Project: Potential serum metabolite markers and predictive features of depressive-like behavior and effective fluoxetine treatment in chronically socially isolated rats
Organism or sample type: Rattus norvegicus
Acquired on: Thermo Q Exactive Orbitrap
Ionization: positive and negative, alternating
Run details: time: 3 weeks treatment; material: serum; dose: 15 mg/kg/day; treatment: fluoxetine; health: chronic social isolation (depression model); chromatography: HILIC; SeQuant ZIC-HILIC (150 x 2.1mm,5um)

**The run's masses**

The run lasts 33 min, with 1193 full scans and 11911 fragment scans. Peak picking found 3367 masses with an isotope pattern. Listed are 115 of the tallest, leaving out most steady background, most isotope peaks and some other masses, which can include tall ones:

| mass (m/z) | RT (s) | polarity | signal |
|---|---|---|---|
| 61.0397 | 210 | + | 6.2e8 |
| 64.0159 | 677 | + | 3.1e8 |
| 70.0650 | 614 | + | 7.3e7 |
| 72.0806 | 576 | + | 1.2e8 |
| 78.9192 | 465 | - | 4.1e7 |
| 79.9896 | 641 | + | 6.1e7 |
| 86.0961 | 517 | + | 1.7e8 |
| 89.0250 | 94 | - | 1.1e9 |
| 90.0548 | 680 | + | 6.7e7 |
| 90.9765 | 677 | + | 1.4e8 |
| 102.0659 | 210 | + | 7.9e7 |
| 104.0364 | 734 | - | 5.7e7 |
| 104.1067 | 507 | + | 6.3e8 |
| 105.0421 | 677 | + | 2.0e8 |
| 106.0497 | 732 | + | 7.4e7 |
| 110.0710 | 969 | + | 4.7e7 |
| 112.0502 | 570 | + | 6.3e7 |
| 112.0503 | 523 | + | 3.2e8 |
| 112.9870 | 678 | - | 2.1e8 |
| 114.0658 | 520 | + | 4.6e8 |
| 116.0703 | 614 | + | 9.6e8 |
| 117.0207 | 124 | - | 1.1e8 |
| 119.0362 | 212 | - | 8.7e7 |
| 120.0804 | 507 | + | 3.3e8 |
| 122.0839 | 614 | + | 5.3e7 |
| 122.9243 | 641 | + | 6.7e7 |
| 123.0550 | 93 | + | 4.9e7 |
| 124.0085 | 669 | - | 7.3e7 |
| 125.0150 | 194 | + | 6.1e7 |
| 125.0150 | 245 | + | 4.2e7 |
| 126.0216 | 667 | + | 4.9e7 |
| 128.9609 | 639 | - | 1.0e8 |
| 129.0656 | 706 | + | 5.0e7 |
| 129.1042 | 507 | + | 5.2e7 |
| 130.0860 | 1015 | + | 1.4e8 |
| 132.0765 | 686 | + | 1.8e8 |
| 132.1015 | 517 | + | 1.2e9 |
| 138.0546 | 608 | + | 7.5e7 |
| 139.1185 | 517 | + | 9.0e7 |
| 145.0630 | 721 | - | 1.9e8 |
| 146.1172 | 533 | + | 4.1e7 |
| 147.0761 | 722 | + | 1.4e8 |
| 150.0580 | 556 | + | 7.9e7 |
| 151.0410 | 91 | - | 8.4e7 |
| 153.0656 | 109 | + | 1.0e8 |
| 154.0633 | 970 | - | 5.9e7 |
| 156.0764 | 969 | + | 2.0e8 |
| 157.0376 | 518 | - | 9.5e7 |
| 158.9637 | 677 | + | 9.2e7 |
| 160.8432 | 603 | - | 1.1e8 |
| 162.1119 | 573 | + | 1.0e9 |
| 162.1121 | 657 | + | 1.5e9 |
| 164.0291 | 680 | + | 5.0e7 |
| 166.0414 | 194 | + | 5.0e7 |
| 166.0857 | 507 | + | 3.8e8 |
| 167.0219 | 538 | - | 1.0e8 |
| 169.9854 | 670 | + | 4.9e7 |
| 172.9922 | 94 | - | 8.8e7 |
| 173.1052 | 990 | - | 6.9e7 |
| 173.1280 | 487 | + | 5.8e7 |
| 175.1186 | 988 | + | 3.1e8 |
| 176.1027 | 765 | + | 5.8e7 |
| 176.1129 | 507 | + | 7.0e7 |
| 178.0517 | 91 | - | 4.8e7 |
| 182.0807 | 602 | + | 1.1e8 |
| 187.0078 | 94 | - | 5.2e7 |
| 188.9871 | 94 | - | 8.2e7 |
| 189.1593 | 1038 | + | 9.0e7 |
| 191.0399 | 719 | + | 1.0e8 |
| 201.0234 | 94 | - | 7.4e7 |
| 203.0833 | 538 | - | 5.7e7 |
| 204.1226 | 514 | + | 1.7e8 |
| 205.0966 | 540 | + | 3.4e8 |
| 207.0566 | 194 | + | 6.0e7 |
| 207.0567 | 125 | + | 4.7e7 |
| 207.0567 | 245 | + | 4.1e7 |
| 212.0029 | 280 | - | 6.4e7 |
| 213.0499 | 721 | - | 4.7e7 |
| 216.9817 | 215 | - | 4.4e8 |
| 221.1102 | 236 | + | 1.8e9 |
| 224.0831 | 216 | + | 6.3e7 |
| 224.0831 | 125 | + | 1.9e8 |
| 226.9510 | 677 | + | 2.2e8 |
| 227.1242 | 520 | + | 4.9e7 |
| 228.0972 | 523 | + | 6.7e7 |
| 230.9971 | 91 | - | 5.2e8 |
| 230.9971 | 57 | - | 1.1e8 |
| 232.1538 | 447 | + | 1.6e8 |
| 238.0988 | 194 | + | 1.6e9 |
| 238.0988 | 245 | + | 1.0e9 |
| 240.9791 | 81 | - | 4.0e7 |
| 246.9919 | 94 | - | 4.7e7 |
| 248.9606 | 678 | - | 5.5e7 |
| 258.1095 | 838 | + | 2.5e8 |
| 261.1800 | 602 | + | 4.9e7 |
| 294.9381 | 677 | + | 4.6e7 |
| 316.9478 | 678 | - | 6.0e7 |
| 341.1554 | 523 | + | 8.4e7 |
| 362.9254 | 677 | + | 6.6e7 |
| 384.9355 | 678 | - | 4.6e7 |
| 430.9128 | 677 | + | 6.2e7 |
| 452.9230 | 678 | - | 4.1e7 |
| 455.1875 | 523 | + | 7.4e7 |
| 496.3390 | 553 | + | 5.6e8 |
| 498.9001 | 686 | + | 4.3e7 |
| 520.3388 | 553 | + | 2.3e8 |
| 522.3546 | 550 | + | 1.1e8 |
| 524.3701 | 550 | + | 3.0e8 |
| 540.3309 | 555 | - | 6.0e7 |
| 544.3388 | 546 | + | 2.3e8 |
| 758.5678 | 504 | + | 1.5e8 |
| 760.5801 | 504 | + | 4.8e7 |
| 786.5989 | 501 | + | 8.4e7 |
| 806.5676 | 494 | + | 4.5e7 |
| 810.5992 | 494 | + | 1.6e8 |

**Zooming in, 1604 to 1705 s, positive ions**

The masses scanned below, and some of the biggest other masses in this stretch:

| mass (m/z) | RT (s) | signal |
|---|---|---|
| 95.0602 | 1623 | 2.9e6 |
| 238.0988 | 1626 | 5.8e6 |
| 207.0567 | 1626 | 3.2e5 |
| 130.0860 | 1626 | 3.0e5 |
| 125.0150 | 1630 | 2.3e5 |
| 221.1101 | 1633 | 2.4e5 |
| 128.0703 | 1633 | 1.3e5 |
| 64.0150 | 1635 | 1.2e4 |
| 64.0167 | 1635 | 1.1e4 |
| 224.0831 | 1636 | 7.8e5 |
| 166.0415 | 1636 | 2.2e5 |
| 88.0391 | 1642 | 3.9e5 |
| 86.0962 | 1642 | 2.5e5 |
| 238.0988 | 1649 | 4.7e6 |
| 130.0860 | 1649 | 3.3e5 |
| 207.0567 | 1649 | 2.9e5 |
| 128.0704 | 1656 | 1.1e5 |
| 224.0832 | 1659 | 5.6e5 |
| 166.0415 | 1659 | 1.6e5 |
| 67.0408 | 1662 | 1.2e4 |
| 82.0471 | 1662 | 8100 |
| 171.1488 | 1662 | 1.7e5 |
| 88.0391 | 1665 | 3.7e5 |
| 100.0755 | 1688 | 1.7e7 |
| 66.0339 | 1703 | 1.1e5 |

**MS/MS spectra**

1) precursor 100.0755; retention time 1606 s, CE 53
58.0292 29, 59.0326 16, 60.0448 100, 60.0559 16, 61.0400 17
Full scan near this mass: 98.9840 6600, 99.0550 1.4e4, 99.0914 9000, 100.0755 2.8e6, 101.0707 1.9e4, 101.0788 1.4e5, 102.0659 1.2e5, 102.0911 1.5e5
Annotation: The ion is C5H10NO+. Estimated probability 1.00.
Peaks: 58.0292 C2H4NO+ (C3H6 lost); 60.0448 C2H6NO+ (C3H4 lost)

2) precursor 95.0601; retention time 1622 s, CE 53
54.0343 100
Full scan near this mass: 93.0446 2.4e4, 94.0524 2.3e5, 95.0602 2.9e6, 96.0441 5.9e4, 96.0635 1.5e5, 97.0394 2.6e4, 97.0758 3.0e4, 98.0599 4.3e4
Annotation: The ion is C5H7N2+. Estimated probability 1.00.
Peaks: 54.0343 C3H4N+ (C2H3N lost)

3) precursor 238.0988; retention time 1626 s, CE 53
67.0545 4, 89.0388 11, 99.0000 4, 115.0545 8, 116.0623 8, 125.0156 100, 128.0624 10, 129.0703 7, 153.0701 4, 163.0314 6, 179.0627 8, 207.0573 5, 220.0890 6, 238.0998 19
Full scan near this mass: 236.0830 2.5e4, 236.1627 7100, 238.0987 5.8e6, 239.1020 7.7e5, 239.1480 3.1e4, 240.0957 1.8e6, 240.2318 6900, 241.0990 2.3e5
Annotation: Neutral formula C13H16ClNO ([M+H]+); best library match Ketamine, SMILES CNC1(c2ccccc2Cl)CCCCC1=O.
Peaks: 67.0545 C5H7+; 89.0388 C7H5+; 99.0000 C5H4Cl+; 115.0545 C9H7+; 125.0156 C7H6Cl+ chlorobenzyl; 128.0624 C10H8+•; 129.0703 C10H9+; 163.0314 C10H8Cl+ (C3H9NO lost); 238.0998 C13H17ClNO+ precursor

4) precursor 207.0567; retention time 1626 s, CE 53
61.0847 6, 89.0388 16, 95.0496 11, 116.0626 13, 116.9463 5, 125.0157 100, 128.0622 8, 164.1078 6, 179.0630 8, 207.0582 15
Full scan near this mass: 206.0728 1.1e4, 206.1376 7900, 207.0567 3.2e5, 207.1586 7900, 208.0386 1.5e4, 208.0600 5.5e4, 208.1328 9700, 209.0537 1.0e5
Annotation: The ion is C12H12ClO+. Estimated probability 0.96.
Peaks: 89.0388 C7H5+; 95.0496 C6H7O+; 116.0626 C9H8+•; 125.0157 C7H6Cl+ (C5H6O lost); 179.0630 C11H12Cl+ (CO lost); 207.0582 C12H12ClO+ precursor

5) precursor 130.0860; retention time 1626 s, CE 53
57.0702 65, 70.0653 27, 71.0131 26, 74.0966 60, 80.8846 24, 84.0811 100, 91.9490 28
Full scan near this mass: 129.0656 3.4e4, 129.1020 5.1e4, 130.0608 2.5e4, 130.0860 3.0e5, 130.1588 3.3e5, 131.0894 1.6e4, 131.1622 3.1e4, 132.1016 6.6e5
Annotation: C6H12NO2+; most likely C6H11NO2 as [M+H]+. No structure assigned. Estimated probability 0.90.
Candidates for C6H11NO2 [M+H]+, with the chance of each: 2-iminohexanoic acid, CCCCC(=N)C(=O)O (4%); 2-imino-3-methylpentanoic acid, CCC(C)C(=N)C(=O)O (4%); Pipecolic acid, O=C(O)C1CCCCN1 (3%); not listed (89%)
Peaks: 57.0702 C4H9+ (C2H3NO2 lost); 70.0653 C4H8N+ (C2H4O2 lost); 71.0131 C3H3O2+ (C3H9N lost); 74.0966 C4H12N+ (C2O2 lost); 84.0811 C5H10N+ (CH2O2 lost)

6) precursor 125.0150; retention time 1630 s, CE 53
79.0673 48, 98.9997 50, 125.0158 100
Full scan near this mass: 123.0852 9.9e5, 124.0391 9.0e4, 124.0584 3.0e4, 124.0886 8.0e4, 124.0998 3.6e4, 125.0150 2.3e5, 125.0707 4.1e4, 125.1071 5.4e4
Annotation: The ion is C7H6Cl+. Possibly formed in the source. Estimated probability 0.97.
Peaks: 98.9997 C5H4Cl+ (C2H2 lost); 125.0158 C7H6Cl+ precursor

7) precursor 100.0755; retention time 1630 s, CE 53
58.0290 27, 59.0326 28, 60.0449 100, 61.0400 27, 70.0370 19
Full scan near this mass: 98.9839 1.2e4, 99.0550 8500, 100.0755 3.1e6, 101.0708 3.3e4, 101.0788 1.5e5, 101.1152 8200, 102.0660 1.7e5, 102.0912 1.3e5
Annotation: The ion is C5H10NO+. Estimated probability 1.00.
Peaks: 58.0290 C2H4NO+ (C3H6 lost); 60.0449 C2H6NO+ (C3H4 lost)

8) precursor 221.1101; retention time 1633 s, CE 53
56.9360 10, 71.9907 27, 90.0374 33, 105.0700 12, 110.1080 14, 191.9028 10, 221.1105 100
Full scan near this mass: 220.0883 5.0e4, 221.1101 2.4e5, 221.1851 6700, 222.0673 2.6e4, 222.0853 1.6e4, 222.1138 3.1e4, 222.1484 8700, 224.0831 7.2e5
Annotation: [M+H]+ of C12H16N2S: Xylazine, Cc1cccc(C)c1NC1=NCCCS1, or an isomer much like it. Estimated probability 0.92. Class: Benzene and substituted derivatives.
Candidates for C12H16N2S [M+H]+, with the chance of each: Xylazine, Cc1cccc(C)c1NC1=NCCCS1 (45%); not listed (55%)
Peaks: 71.9907 C2H2NS+; 90.0374 C3H8NS+; 105.0700 C8H9+; 221.1105 C12H17N2S+ precursor

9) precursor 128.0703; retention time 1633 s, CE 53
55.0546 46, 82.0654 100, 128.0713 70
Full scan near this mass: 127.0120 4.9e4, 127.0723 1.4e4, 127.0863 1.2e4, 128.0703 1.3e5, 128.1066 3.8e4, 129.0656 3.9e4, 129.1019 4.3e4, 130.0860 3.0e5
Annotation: The ion is C6H10NO2+. Estimated probability 1.00.
Candidates, with the chance of each: O=C(O)C1=NCCCC1 as [M+H]+ (16%); Isoguvacine, O=C(O)C1=CCNCC1 as [M+H]+ (7%); O=C(O)C1CCC(O)CN1 as [M+H-H2O]+ (4%); 4-Methylene-proline, C=C1CNC(C(=O)O)C1 as [M+H]+ (4%); not listed (69%)
Peaks: 55.0546 C4H7+ (C2H3NO2 lost); 82.0654 C5H8N+ (CH2O2 lost); 128.0713 C6H10NO2+ precursor

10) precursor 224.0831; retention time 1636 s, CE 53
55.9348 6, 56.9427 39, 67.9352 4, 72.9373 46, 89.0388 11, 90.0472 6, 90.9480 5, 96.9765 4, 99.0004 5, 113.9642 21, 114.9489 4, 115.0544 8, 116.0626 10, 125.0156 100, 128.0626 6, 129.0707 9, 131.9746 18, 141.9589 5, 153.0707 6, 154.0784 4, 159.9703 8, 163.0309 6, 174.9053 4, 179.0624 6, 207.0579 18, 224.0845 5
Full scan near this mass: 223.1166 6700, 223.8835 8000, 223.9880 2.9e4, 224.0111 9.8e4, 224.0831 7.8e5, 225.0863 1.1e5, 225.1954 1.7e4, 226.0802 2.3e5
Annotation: The ion is C12H15ClNO+. Estimated probability 1.00.
Peaks: 89.0388 C7H5+; 99.0004 C5H4Cl+; 115.0544 C9H7+; 125.0156 C7H6Cl+ (C5H9NO lost); 129.0707 C10H9+ (C2H6ClNO lost); 163.0309 C10H8Cl+ (C2H7NO lost); 179.0624 C11H12Cl+ (CH3NO lost); 207.0579 C12H12ClO+ (NH3 lost); 224.0845 C12H15ClNO+ precursor

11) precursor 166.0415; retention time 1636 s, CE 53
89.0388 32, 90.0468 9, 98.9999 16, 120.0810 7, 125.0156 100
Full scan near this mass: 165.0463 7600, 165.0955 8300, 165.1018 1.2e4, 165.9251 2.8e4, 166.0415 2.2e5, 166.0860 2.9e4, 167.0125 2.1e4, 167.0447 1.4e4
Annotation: The ion is C9H9ClN+. Estimated probability 0.99. Class: Benzene and substituted derivatives.
Peaks: 89.0388 C7H5+ (C2H4ClN lost); 98.9999 C5H4Cl+ (C4H5N lost); 125.0156 C7H6Cl+ (C2H3N lost)

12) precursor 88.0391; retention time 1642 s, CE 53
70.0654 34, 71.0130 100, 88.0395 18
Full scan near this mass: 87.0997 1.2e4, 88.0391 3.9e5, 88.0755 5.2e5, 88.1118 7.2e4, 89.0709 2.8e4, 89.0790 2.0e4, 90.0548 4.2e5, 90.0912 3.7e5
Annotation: The ion is C3H6NO2+. Estimated probability 1.00.
Peaks: 71.0130 C3H3O2+ (NH3 lost); 88.0395 C3H6NO2+ precursor

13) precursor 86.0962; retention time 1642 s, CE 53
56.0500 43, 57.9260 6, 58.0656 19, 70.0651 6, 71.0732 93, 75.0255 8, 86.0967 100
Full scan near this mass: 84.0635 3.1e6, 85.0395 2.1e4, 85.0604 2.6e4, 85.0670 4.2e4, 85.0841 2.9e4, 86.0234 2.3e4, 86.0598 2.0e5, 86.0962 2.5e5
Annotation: The ion is C5H12N+. Estimated probability 1.00.
Peaks: 56.0500 C3H6N+ (C2H6 lost); 58.0656 C3H8N+ (C2H4 lost); 70.0651 C4H8N+ (CH4 lost); 86.0967 C5H12N+ precursor

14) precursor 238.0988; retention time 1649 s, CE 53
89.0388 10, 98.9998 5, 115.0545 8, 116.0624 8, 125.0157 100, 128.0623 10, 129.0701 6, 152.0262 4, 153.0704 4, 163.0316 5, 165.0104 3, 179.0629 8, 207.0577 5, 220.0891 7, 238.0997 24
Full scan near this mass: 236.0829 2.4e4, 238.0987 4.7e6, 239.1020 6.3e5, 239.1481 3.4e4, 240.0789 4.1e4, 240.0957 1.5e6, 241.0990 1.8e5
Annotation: Level 2: Ketamine | C13H16ClNO | [M+H]+ | c1cccc(Cl)c1C1(NC)CCCCC1=O.
Peaks: 89.0388 C7H5+; 98.9998 C5H4Cl+; 115.0545 C9H7+; 125.0157 C7H6Cl+ chlorobenzyl; 128.0623 C10H8+•; 129.0701 C10H9+; 152.0262 C8H7ClN+ (C5H10O lost); 163.0316 C10H8Cl+ (C3H9NO lost); 165.0104 C9H6ClO+ (C4H11N lost); 238.0997 C13H17ClNO+ precursor

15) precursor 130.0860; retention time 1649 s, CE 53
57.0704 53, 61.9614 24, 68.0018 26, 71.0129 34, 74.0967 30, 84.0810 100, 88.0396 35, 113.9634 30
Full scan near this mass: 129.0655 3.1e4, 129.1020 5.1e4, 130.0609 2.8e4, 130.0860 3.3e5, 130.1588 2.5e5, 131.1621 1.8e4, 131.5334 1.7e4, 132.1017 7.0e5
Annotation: C6H12NO2+; most likely C6H11NO2 as [M+H]+. No structure assigned. Estimated probability 0.94. Class: Carboxylic acids and derivatives.
Candidates for C6H11NO2 [M+H]+, with the chance of each: Pipecolic acid, O=C(O)C1CCCCN1 (16%); 2-iminohexanoic acid, CCCCC(=N)C(=O)O (4%); not listed (80%)
Peaks: 57.0704 C4H9+ (C2H3NO2 lost); 71.0129 C3H3O2+ (C3H9N lost); 74.0967 C4H12N+ (C2O2 lost); 84.0810 C5H10N+ (CH2O2 lost); 88.0396 C3H6NO2+ (C3H6 lost)

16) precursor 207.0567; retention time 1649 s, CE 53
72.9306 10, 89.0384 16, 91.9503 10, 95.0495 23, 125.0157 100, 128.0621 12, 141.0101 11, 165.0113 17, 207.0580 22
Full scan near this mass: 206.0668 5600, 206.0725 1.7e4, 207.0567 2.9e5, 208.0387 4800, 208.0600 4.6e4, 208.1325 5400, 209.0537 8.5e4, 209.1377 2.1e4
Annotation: Ion formula probably C12H12ClO+. Estimated probability 0.79.
Peaks: 89.0384 C7H5+; 95.0495 C6H7O+; 125.0157 C7H6Cl+ (C5H6O lost); 128.0621 C10H8+•; 141.0101 C7H6ClO+ (C5H6 lost); 165.0113 C9H6ClO+ (C3H6 lost); 207.0580 C12H12ClO+ precursor

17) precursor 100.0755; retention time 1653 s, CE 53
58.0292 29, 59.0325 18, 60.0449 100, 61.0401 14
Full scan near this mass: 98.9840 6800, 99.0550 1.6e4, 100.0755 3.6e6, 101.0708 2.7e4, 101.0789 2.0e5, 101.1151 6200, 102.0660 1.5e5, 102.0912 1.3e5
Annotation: The ion is C5H10NO+. Estimated probability 1.00.
Peaks: 58.0292 C2H4NO+ (C3H6 lost); 60.0449 C2H6NO+ (C3H4 lost)

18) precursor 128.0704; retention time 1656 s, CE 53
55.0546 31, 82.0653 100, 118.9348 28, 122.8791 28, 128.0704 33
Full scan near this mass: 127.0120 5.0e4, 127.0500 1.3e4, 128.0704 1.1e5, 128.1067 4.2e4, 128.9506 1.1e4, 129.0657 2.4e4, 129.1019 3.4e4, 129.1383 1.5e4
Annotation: The ion is C6H10NO2+. Estimated probability 0.98.
Candidates for C6H9NO2 [M+H]+, with the chance of each: 2,3,4,5-tetrahydropyridine-2-carboxylic acid, O=C(O)C1CCCC=N1 (25%); 4-Methylene-proline, C=C1CNC(C(=O)O)C1 (11%); [(2R)-4-methylidenepyrrolidin-2-yl] formate, C=C1CNC(OC=O)C1 (8%); 4-methyl-2-pyrroline-5-carboxylic acid, CC1C=CNC1C(=O)O (7%); not listed (49%)
Peaks: 55.0546 C4H7+ (C2H3NO2 lost); 82.0653 C5H8N+ (CH2O2 lost); 128.0704 C6H10NO2+ precursor

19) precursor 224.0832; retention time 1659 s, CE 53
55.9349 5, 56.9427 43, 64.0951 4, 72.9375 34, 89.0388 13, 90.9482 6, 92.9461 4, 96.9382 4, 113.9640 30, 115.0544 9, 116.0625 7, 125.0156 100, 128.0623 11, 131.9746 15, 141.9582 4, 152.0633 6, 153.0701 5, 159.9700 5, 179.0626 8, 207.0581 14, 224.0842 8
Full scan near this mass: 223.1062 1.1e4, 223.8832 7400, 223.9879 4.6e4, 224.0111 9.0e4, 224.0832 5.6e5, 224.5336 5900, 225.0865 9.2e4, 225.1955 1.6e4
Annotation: The ion is C12H15ClNO+. Estimated probability 1.00. Class: Benzene and substituted derivatives.
Peaks: 89.0388 C7H5+; 115.0544 C9H7+; 125.0156 C7H6Cl+ (C5H9NO lost); 128.0623 C10H8+•; 179.0626 C11H12Cl+ (CH3NO lost); 207.0581 C12H12ClO+ (NH3 lost); 224.0842 C12H15ClNO+ precursor

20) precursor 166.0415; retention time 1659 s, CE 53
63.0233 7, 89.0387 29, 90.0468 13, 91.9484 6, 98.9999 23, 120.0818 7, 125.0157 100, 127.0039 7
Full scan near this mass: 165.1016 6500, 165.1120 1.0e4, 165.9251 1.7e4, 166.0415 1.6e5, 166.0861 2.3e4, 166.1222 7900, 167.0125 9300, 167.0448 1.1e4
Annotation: The ion is C9H9ClN+. Estimated probability 0.99.
Peaks: 63.0233 C5H3+; 89.0387 C7H5+ (C2H4ClN lost); 90.0468 C7H6+•; 98.9999 C5H4Cl+ (C4H5N lost); 125.0157 C7H6Cl+ (C2H3N lost)

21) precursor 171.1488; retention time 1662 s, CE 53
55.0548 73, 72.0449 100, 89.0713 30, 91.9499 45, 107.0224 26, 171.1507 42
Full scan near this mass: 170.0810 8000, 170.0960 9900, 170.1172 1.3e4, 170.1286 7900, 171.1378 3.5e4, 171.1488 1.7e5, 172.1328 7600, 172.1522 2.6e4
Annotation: C9H19N2O+; most likely C9H18N2O as [M+H]+. No structure assigned. Estimated probability 0.97.
Candidates for C9H18N2O [M+H]+, with the chance of each: 3-Cyclohexyl-1,1-dimethylurea, CN(C)C(=O)NC1CCCCC1 (14%); N,N,4,4,6-pentamethyl-5,6-dihydro-1,3-oxazin-2-amine, CC1CC(C)(C)N=C(N(C)C)O1 (11%); not listed (75%)
Peaks: 55.0548 C4H7+; 72.0449 C3H6NO+ (C6H13N lost); 89.0713 C3H9N2O+ (C6H10 lost); 171.1507 C9H19N2O+ precursor

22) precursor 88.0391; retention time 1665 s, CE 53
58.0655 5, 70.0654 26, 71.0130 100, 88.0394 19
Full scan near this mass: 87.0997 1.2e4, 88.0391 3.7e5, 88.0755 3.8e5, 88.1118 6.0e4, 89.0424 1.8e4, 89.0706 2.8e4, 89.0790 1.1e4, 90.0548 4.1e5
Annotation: The ion is C3H6NO2+. Estimated probability 1.00.
Peaks: 71.0130 C3H3O2+ (NH3 lost); 88.0394 C3H6NO2+ precursor

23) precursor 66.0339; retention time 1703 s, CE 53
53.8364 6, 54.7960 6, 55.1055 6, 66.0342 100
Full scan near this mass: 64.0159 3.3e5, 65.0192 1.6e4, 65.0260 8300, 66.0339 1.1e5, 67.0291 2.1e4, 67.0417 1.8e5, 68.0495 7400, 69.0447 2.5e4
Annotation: Ion formula probably C4H4N+. This ion alone may not settle the call.

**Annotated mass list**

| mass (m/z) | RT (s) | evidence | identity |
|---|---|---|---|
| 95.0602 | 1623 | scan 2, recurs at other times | C5H7N2+ (perhaps background, or a peak's tail) |
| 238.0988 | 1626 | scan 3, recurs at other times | putatively Ketamine, C13H16ClNO [M+H]+ (perhaps background, or a peak's tail) |
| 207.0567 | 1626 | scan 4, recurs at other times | C12H12ClO+ (perhaps background, or a peak's tail) |
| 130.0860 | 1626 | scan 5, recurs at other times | probably C6H11NO2 [M+H]+ (perhaps background, or a peak's tail) |
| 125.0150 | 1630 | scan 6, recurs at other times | probably C7H6Cl+ (perhaps background, or a peak's tail) |
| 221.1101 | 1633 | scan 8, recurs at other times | Xylazine or an isomer, C12H16N2S [M+H]+ (perhaps background, or a peak's tail) |
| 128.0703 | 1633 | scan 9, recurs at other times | C6H10NO2+ (perhaps background, or a peak's tail) |
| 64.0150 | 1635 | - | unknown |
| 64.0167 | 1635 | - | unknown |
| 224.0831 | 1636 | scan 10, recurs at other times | C12H15ClNO+ (perhaps background, or a peak's tail) |
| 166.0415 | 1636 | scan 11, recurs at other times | C9H9ClN+ (perhaps background, or a peak's tail) |
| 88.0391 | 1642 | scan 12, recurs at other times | C3H6NO2+ (perhaps background, or a peak's tail) |
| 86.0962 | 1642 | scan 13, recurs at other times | C5H12N+ (perhaps background, or a peak's tail) |
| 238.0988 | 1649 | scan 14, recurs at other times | putatively Ketamine, C13H16ClNO [M+H]+ (perhaps background, or a peak's tail) |
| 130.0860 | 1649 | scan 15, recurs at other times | probably C6H11NO2 [M+H]+ (perhaps background, or a peak's tail) |
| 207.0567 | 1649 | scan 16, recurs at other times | tentatively C12H12ClO+ (perhaps background, or a peak's tail) |
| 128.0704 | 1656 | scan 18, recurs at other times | C6H10NO2+ (perhaps background, or a peak's tail) |
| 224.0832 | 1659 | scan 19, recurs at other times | C12H15ClNO+ (perhaps background, or a peak's tail) |
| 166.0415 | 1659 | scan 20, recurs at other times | C9H9ClN+ (perhaps background, or a peak's tail) |
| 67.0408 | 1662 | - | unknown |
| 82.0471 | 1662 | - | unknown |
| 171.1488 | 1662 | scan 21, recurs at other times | probably C9H18N2O [M+H]+ (perhaps background, or a peak's tail) |
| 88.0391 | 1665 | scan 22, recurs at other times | C3H6NO2+ (perhaps background, or a peak's tail) |
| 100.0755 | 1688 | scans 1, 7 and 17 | C5H10NO+ |
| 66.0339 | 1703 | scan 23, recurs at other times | tentatively C4H4N+ (perhaps background, or a peak's tail) |